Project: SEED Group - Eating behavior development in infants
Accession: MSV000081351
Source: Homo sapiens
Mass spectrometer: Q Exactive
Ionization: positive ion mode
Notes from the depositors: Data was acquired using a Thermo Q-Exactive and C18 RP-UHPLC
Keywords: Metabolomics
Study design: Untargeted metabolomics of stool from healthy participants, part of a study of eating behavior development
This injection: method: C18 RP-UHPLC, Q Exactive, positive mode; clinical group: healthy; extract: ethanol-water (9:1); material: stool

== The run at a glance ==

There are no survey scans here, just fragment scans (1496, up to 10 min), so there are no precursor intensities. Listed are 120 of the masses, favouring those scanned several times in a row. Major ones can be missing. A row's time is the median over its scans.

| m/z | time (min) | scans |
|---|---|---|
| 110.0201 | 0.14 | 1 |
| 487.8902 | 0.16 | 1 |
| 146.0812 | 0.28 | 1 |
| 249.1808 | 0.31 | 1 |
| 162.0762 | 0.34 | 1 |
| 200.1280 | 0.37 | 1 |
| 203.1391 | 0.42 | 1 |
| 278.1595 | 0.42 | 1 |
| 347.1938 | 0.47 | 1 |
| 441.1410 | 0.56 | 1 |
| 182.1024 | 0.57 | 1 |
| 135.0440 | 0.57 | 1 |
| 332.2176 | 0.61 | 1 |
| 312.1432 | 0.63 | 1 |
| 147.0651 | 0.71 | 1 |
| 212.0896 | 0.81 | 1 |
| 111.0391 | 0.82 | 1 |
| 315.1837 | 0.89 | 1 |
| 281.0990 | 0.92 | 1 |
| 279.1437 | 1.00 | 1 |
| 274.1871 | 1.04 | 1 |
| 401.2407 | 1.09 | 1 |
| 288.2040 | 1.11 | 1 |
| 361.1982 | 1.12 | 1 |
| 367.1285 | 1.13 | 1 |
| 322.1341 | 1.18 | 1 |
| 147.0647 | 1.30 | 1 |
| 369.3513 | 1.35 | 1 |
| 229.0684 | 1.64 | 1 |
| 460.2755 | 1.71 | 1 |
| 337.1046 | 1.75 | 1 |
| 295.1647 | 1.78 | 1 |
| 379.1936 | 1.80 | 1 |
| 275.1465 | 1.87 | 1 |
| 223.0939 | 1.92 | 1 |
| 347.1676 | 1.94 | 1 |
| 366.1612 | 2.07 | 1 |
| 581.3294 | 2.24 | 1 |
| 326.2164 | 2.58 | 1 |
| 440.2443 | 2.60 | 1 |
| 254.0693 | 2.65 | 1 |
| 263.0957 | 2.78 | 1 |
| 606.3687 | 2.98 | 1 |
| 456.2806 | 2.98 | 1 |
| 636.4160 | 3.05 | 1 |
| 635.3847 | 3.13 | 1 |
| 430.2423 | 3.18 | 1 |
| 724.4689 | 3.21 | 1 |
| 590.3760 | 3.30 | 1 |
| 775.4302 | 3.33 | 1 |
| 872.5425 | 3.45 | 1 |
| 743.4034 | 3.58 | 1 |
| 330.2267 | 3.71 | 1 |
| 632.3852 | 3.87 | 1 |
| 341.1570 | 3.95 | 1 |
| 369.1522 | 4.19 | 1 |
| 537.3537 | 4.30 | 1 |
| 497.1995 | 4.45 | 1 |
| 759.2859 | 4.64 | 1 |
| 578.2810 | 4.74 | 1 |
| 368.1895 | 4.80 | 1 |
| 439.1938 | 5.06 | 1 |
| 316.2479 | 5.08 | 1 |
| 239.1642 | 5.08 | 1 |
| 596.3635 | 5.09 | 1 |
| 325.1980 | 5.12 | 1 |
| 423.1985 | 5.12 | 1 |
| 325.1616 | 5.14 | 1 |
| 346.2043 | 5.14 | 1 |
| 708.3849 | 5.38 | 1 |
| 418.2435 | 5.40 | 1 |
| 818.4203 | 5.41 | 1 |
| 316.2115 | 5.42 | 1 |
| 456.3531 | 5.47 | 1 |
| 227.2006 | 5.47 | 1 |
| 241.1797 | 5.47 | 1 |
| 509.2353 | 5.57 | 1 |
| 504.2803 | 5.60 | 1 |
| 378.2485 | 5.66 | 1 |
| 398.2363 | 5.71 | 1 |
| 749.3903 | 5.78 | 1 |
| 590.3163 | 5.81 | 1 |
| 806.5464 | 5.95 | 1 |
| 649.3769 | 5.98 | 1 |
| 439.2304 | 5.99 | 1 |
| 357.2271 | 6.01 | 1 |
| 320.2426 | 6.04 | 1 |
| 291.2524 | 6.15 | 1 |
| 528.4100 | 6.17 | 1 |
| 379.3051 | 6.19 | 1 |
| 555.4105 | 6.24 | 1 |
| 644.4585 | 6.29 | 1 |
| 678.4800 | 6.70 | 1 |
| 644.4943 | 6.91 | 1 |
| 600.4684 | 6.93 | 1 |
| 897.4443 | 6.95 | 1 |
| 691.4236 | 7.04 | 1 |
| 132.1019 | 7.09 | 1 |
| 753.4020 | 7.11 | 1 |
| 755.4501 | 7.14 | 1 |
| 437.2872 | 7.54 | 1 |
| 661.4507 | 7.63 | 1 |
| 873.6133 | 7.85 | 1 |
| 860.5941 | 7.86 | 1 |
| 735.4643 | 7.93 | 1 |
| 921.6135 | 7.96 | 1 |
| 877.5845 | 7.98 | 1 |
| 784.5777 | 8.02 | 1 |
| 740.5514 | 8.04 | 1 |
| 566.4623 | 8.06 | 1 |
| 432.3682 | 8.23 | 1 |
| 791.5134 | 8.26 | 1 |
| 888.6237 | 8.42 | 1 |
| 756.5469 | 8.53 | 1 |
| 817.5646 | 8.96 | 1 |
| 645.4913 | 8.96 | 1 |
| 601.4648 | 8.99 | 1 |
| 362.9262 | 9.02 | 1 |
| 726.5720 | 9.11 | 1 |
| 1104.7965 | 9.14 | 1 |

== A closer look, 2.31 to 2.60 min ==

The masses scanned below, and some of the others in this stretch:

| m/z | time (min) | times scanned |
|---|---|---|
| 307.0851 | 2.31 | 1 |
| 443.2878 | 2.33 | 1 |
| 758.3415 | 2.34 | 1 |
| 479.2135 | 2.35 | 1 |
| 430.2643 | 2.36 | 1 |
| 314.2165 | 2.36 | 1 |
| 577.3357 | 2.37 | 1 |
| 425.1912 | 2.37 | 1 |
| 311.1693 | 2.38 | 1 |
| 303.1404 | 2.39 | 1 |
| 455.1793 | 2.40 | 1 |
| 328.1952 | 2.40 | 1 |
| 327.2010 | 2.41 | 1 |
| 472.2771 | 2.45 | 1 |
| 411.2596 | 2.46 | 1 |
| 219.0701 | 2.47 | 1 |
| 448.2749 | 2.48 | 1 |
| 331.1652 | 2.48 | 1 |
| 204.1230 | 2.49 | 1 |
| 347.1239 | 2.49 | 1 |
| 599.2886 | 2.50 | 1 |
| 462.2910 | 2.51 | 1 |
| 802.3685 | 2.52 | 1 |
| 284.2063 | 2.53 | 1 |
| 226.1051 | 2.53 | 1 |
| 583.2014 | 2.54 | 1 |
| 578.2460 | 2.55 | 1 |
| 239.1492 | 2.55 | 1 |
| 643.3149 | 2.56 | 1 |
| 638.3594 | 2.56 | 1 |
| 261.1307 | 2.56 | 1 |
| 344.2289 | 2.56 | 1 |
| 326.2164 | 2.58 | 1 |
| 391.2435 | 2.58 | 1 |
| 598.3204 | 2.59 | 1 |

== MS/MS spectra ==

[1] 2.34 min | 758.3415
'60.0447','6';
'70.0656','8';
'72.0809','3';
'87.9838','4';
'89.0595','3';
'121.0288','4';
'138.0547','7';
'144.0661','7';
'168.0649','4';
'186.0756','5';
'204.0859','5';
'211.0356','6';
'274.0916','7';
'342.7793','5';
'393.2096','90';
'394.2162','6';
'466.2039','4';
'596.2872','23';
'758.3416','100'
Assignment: Losses from the precursor: C6H10O5 to 596.2872. Low-mass fragments fit 144.0661 C6H10NO3+, 138.0547 C7H8NO2+, 70.0656 C4H8N+, 60.0447 C2H6NO+.

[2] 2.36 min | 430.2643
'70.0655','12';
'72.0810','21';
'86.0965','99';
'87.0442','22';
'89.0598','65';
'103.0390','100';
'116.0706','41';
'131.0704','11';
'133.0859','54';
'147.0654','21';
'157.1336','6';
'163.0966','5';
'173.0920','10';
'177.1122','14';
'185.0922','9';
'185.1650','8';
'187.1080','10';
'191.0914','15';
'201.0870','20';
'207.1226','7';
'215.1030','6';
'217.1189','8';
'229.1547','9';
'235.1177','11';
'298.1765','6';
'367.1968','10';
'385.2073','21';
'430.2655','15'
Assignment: Ion formula probably C18H40NO10+. This scan alone may not settle the call. Confidence 0.81.
Peak formulas, by exact mass:
  m/z 87.0442 C4H7O2+
  m/z 89.0598 C4H9O2+
  m/z 103.0390 C4H7O3+
  m/z 131.0704 C6H11O3+
  m/z 147.0654 C6H11O4+
  m/z 163.0966 C7H15O4+
  m/z 177.1122 C8H17O4+
  m/z 191.0914 C8H15O5+
  m/z 207.1226 C9H19O5+
  m/z 235.1177 C10H19O6+
  m/z 367.1968 C16H31O9+
  m/z 385.2073 C16H33O10+ (loss of C2H7N)
  m/z 430.2655 C18H40NO10+ precursor

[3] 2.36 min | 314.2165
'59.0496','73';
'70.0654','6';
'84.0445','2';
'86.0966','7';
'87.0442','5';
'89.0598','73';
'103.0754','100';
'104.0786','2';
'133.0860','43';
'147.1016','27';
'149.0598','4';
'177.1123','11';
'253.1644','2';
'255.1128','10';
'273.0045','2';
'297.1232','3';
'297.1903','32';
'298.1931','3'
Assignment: [M+NH4]+ of C13H28O7, probably hexaethylene glycol monomethyl ether, COCCOCCOCCOCCOCCOCCO. Confidence 0.78. Likely class: Organooxygen compounds.
Peak formulas, by exact mass:
  m/z 59.0496 C3H7O+
  m/z 87.0442 C4H7O2+
  m/z 89.0598 C4H9O2+
  m/z 103.0754 C5H11O2+
  m/z 147.1016 C7H15O3+
  m/z 149.0598 C9H9O2+
  m/z 297.1903 C13H29O7+ (loss of NH3)
Candidates for C13H28O7 [M+NH4]+, with the chance of each:
  hexaethylene glycol monomethyl ether, COCCOCCOCCOCCOCCOCCO: 78%
  none of these: 22%

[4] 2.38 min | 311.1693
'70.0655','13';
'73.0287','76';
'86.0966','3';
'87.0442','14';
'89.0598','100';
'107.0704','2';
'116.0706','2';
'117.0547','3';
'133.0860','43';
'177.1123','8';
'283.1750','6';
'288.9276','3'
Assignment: Low-mass fragments fit 89.0598 C4H9O2+, 87.0442 C4H7O2+, 73.0287 C3H5O2+, 70.0655 C4H8N+. Possible markers: 89.0598 (polyethylene glycol unit).

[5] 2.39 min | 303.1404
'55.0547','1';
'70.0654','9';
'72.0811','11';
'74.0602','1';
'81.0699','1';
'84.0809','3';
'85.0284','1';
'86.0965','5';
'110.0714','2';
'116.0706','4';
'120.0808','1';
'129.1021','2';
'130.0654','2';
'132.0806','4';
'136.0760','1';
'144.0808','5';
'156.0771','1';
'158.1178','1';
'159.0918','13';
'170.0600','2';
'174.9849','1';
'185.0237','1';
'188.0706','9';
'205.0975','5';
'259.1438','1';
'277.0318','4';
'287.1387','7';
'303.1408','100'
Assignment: Low-mass fragments fit 156.0771 C6H10N3O2+, 110.0714 C5H8N3+, 86.0965 C5H12N+, 85.0284 C4H5O2+, 84.0809 C5H10N+, 81.0699 C6H9+, 74.0602 C3H8NO+, 72.0811 C4H10N+, 70.0654 C4H8N+, 55.0547 C4H7+. Possible markers: 86.0965 (leucine or isoleucine immonium), 84.0809 (lysine or pipecolate immonium), 70.0654 (proline immonium).

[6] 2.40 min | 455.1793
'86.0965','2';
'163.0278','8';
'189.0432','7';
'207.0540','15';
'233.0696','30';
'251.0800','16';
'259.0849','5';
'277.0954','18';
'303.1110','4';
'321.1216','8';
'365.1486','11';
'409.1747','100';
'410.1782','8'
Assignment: Reads as metal adduct ion. Confidence 0.56.

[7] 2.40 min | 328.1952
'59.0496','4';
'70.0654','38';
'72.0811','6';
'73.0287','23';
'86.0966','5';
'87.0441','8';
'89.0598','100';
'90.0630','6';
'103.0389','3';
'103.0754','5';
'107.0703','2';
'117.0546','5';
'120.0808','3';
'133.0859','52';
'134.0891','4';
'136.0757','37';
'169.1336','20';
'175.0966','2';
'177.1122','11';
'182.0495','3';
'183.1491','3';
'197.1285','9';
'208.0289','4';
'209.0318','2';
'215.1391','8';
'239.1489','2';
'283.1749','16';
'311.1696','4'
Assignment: Ion formula probably C13H30NO8+. This scan alone may not settle the call. Confidence 0.86.
Peak formulas, by exact mass:
  m/z 73.0287 C3H5O2+
  m/z 87.0441 C4H7O2+
  m/z 89.0598 C4H9O2+
  m/z 103.0754 C5H11O2+
  m/z 117.0546 C5H9O3+
  m/z 177.1122 C8H17O4+
  m/z 283.1749 C12H27O7+ (loss of CH3NO)

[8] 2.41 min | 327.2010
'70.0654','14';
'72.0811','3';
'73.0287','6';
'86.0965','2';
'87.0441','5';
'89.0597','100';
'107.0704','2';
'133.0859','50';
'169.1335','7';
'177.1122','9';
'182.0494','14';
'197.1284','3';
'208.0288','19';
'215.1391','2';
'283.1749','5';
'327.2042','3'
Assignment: Low-mass fragments fit 169.1335 C9H17N2O+, 89.0597 C4H9O2+, 73.0287 C3H5O2+, 70.0654 C4H8N+. Possible markers: 89.0597 (polyethylene glycol unit).

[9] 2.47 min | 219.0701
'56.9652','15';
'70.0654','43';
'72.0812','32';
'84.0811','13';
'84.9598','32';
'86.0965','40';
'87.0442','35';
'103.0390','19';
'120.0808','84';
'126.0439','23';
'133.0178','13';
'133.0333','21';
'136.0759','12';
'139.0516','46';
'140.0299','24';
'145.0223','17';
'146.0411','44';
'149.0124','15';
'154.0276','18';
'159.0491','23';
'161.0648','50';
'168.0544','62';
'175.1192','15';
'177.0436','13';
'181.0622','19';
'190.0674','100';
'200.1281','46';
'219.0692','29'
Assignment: Losses from the precursor: C2H4O2 to 159.0491. Low-mass fragments fit 103.0390 C4H7O3+, 87.0442 C4H7O2+.

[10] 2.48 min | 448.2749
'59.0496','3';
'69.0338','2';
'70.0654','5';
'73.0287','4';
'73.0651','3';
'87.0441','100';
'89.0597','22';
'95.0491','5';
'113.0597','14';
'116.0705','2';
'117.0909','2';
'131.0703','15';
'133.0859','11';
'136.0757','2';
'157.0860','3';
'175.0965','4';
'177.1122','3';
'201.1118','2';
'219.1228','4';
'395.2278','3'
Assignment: Ion formula probably C18H42NO11+. Confidence 0.66.
Peak formulas, by exact mass:
  m/z 73.0287 C3H5O2+
  m/z 87.0441 C4H7O2+
  m/z 89.0597 C4H9O2+
  m/z 95.0491 C6H7O+
  m/z 113.0597 C6H9O2+
  m/z 131.0703 C6H11O3+
  m/z 175.0965 C8H15O4+
  m/z 219.1228 C10H19O5+

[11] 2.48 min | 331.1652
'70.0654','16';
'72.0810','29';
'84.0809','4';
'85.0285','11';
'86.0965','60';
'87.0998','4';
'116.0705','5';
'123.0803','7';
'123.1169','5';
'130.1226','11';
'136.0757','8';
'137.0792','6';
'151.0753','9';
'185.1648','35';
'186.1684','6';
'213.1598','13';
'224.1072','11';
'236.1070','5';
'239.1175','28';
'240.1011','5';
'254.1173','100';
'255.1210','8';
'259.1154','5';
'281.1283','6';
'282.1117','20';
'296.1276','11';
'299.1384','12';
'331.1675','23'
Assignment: The ion is C18H23N2O4+. This scan alone may not settle the call. Confidence 0.90.
Peak formulas, by exact mass:
  m/z 70.0654 C4H8N+
  m/z 72.0810 C4H10N+
  m/z 85.0285 C4H5O2+
  m/z 86.0965 C5H12N+
  m/z 116.0705 C5H10NO2+
  m/z 123.0803 C8H11O+
  m/z 123.1169 C9H15+
  m/z 130.1226 C7H16NO+
  m/z 136.0757 C8H10NO+
  m/z 151.0753 C9H11O2+
  m/z 224.1072 C15H14NO+
  m/z 236.1070 C16H14NO+
  m/z 239.1175 C15H15N2O+ (loss of C3H8O3)
  m/z 240.1011 C15H14NO2+ (loss of C3H9NO2)
  m/z 254.1173 C16H16NO2+ (loss of C2H7NO2)
  m/z 281.1283 C17H17N2O2+
  m/z 282.1117 C17H16NO3+
  m/z 296.1276 C18H18NO3+ (loss of H2O + NH3)
  m/z 299.1384 C17H19N2O3+ (loss of CH4O)
  m/z 331.1675 C18H23N2O4+ precursor

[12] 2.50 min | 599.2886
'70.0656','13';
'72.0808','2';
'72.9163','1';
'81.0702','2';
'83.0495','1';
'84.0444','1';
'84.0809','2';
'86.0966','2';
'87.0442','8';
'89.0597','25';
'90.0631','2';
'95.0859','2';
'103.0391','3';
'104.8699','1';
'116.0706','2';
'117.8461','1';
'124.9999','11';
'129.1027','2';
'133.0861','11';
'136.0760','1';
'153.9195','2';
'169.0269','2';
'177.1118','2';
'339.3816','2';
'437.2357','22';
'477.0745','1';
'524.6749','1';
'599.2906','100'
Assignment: Losses from the precursor: C6H10O5 to 437.2357. Low-mass fragments fit 136.0760 C8H10NO+, 129.1027 C6H13N2O+, 116.0706 C5H10NO2+, 103.0391 C4H7O3+, 95.0859 C7H11+, 89.0597 C4H9O2+, 87.0442 C4H7O2+, 86.0966 C5H12N+, 84.0809 C5H10N+, 84.0444 C4H6NO+, 83.0495 C5H7O+, 81.0702 C6H9+, 72.0808 C4H10N+, 70.0656 C4H8N+. Possible markers: 89.0597 (polyethylene glycol unit), 70.0656 (proline immonium).

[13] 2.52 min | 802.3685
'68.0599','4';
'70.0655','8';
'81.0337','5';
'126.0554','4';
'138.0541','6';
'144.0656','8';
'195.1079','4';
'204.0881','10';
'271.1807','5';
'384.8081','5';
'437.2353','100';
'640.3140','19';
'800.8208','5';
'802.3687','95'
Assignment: Losses from the precursor: C6H10O5 to 640.3140. Low-mass fragments fit 144.0656 C6H10NO3+, 70.0655 C4H8N+.

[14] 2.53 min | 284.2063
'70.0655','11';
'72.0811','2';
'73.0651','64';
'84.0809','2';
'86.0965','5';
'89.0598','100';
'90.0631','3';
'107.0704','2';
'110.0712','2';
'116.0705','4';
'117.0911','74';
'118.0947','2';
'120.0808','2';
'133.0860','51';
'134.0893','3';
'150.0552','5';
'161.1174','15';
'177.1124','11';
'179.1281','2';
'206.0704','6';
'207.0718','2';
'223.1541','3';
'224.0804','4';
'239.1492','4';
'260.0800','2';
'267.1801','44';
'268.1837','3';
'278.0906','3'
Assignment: Tentatively 3,6,9,12,15-Pentaoxaheptadecan-1-ol, CCOCCOCCOCCOCCOCCO (C12H26O6, [M+NH4]+). Confidence 0.61. Likely class: Organooxygen compounds.
Peak formulas, by exact mass:
  m/z 73.0651 C4H9O+
  m/z 89.0598 C4H9O2+
  m/z 117.0911 C6H13O2+
  m/z 267.1801 C12H27O6+ (loss of NH3)
Candidates for C12H26O6 [M+NH4]+, with the chance of each:
  3,6,9,12,15-Pentaoxaheptadecan-1-ol, CCOCCOCCOCCOCCOCCO: 61%
  none of these: 39%

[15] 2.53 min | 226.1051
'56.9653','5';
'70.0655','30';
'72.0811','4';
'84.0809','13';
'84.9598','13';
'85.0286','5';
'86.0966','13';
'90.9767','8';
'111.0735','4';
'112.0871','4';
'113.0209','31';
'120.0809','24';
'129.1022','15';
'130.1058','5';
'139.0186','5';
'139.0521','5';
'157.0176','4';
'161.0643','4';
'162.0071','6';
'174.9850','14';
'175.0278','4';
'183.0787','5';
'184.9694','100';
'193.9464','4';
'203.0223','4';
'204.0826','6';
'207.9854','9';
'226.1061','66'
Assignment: Ion formula probably C9H17NNaO4+. Another ion of the same compound would help confirm this.

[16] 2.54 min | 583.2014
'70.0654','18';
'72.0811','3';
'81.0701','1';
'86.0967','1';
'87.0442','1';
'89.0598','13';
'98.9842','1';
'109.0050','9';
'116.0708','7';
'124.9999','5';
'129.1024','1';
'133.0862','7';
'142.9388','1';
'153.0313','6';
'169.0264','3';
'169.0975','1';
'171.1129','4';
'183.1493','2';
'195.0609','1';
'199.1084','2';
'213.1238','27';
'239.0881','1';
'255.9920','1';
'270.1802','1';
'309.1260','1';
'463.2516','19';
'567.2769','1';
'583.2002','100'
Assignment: Ion formula probably C23H36KN4O11+. Another ion of the same compound would help confirm this. Confidence 0.52.
Peak formulas, by exact mass:
  m/z 70.0654 C4H8N+
  m/z 72.0811 C4H10N+
  m/z 87.0442 C4H7O2+
  m/z 89.0598 C4H9O2+
  m/z 98.9842 C2H4KO2+
  m/z 109.0050 C4H6KO+
  m/z 116.0708 C5H10NO2+
  m/z 124.9999 C4H6KO2+
  m/z 153.0313 C6H10KO2+
  m/z 169.0264 C6H10KO3+
  m/z 171.1129 C8H15N2O2+
  m/z 183.1493 C10H19N2O+
  m/z 199.1084 C9H15N2O3+
  m/z 213.1238 C10H17N2O3+
  m/z 270.1802 C13H24N3O3+
  m/z 583.2002 C23H36KN4O11+ precursor

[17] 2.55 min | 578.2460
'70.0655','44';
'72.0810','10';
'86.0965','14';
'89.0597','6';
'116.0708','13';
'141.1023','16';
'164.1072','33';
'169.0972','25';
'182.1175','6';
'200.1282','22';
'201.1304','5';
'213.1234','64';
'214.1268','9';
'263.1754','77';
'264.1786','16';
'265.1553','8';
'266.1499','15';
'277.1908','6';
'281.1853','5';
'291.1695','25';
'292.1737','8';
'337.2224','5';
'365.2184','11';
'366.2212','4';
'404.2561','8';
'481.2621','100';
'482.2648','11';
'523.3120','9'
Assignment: Ion formula probably C20H45NNaO14S+. Another ion of the same compound would help confirm this. Confidence 0.87.
Peak formulas, by exact mass:
  m/z 70.0655 C4H8N+
  m/z 72.0810 C4H10N+
  m/z 86.0965 C5H12N+
  m/z 89.0597 C4H9O2+
  m/z 116.0708 C5H10NO2+
  m/z 164.1072 C10H14NO+
  m/z 182.1175 C10H16NO2+
  m/z 200.1282 C10H18NO3+
  m/z 337.2224 C16H33O7+
  m/z 365.2184 C17H33O8+
  m/z 481.2621 C20H42NaO11+ (loss of H3NO3S)

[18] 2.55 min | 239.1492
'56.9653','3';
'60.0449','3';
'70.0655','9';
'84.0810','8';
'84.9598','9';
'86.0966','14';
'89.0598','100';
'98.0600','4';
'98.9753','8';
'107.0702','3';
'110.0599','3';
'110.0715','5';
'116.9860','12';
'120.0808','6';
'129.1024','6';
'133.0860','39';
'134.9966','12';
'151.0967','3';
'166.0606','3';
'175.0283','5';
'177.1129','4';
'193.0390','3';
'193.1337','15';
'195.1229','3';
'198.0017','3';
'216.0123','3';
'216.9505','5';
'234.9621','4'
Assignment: Low-mass fragments fit 129.1024 C6H13N2O+, 120.0808 C8H10N+, 110.0715 C5H8N3+, 89.0598 C4H9O2+, 86.0966 C5H12N+, 84.0810 C5H10N+, 70.0655 C4H8N+. Possible markers: 89.0598 (polyethylene glycol unit).

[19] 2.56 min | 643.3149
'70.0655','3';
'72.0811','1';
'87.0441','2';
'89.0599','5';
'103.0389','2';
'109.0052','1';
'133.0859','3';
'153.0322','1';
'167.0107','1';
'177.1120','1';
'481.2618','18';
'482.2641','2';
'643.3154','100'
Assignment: Losses from the precursor: C6H10O5 to 481.2618. Low-mass fragments fit 103.0389 C4H7O3+, 89.0599 C4H9O2+, 87.0441 C4H7O2+, 70.0655 C4H8N+. Possible markers: 89.0599 (polyethylene glycol unit), 70.0655 (proline immonium).

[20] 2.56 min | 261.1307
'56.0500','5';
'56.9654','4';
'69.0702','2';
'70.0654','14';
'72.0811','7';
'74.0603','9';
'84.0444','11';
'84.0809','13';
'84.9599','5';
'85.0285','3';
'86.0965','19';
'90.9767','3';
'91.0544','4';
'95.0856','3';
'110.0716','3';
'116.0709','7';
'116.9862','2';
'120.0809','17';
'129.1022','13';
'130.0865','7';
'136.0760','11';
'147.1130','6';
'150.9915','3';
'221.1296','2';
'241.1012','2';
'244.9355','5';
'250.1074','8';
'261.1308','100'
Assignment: Low-mass fragments fit 136.0760 C8H10NO+, 130.0865 C6H12NO2+, 129.1022 C6H13N2O+, 120.0809 C8H10N+, 116.0709 C5H10NO2+, 110.0716 C5H8N3+, 95.0856 C7H11+, 91.0544 C7H7+, 86.0965 C5H12N+, 84.0809 C5H10N+, 84.0444 C4H6NO+, 74.0603 C3H8NO+, 72.0811 C4H10N+, 70.0654 C4H8N+, 69.0702 C5H9+, 56.0500 C3H6N+. Possible markers: 136.0760 (tyrosine immonium), 120.0809 (phenylalanine immonium), 110.0716 (histidine immonium). Formula candidates: C8H17N6O4+, score 0.23.

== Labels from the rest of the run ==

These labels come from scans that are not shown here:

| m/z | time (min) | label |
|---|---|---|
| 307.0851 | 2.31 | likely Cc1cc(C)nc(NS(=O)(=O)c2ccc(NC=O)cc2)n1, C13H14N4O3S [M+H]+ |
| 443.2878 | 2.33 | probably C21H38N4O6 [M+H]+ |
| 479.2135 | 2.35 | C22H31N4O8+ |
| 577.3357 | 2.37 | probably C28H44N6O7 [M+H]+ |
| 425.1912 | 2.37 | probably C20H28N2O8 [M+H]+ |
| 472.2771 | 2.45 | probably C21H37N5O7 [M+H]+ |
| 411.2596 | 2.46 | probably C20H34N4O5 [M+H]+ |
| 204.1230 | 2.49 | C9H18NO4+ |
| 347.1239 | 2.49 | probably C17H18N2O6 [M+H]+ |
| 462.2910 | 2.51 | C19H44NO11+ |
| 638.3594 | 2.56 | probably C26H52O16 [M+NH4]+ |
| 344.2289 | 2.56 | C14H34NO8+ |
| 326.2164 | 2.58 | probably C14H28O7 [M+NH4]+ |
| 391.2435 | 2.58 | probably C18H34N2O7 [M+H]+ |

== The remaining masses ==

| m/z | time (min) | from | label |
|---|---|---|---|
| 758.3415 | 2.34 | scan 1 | unknown |
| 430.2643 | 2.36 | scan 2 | tentatively C18H40NO10+, in a PEG-type series, so probably a contaminant |
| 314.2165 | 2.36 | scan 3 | likely hexaethylene glycol monomethyl ether, C13H28O7 [M+NH4]+, usually a lab contaminant |
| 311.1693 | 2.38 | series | likely an ethoxylated polymer, one of a series with steps of C2H4O |
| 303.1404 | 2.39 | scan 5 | unknown |
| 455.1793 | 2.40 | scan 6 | probably a metal adduct ion |
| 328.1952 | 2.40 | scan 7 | tentatively C13H30NO8+ |
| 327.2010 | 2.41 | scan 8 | unknown |
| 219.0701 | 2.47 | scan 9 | unknown |
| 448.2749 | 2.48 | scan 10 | tentatively C18H42NO11+ |
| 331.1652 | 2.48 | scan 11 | probably C18H23N2O4+ |
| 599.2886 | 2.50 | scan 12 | unknown |
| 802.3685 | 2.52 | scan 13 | unknown |
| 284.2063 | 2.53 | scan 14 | tentatively 3,6,9,12,15-Pentaoxaheptadecan-1-ol, C12H26O6 [M+NH4]+, usually a lab contaminant |
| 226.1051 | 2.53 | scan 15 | tentatively C9H17NNaO4+ |
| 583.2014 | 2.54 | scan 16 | tentatively C23H36KN4O11+ |
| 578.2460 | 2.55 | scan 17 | tentatively C20H45NNaO14S+ |
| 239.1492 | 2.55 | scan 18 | unknown |
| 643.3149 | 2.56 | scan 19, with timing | probably [M+Na]+ of the molecule that gives 638.3594 (C26H52O16) |
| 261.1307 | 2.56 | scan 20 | unknown |
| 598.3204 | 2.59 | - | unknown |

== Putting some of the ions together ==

- At 2.56 min, 2 masses probably come from one molecule, C26H52O16: 638.3594 [M+NH4]+ and 643.3149 [M+Na]+.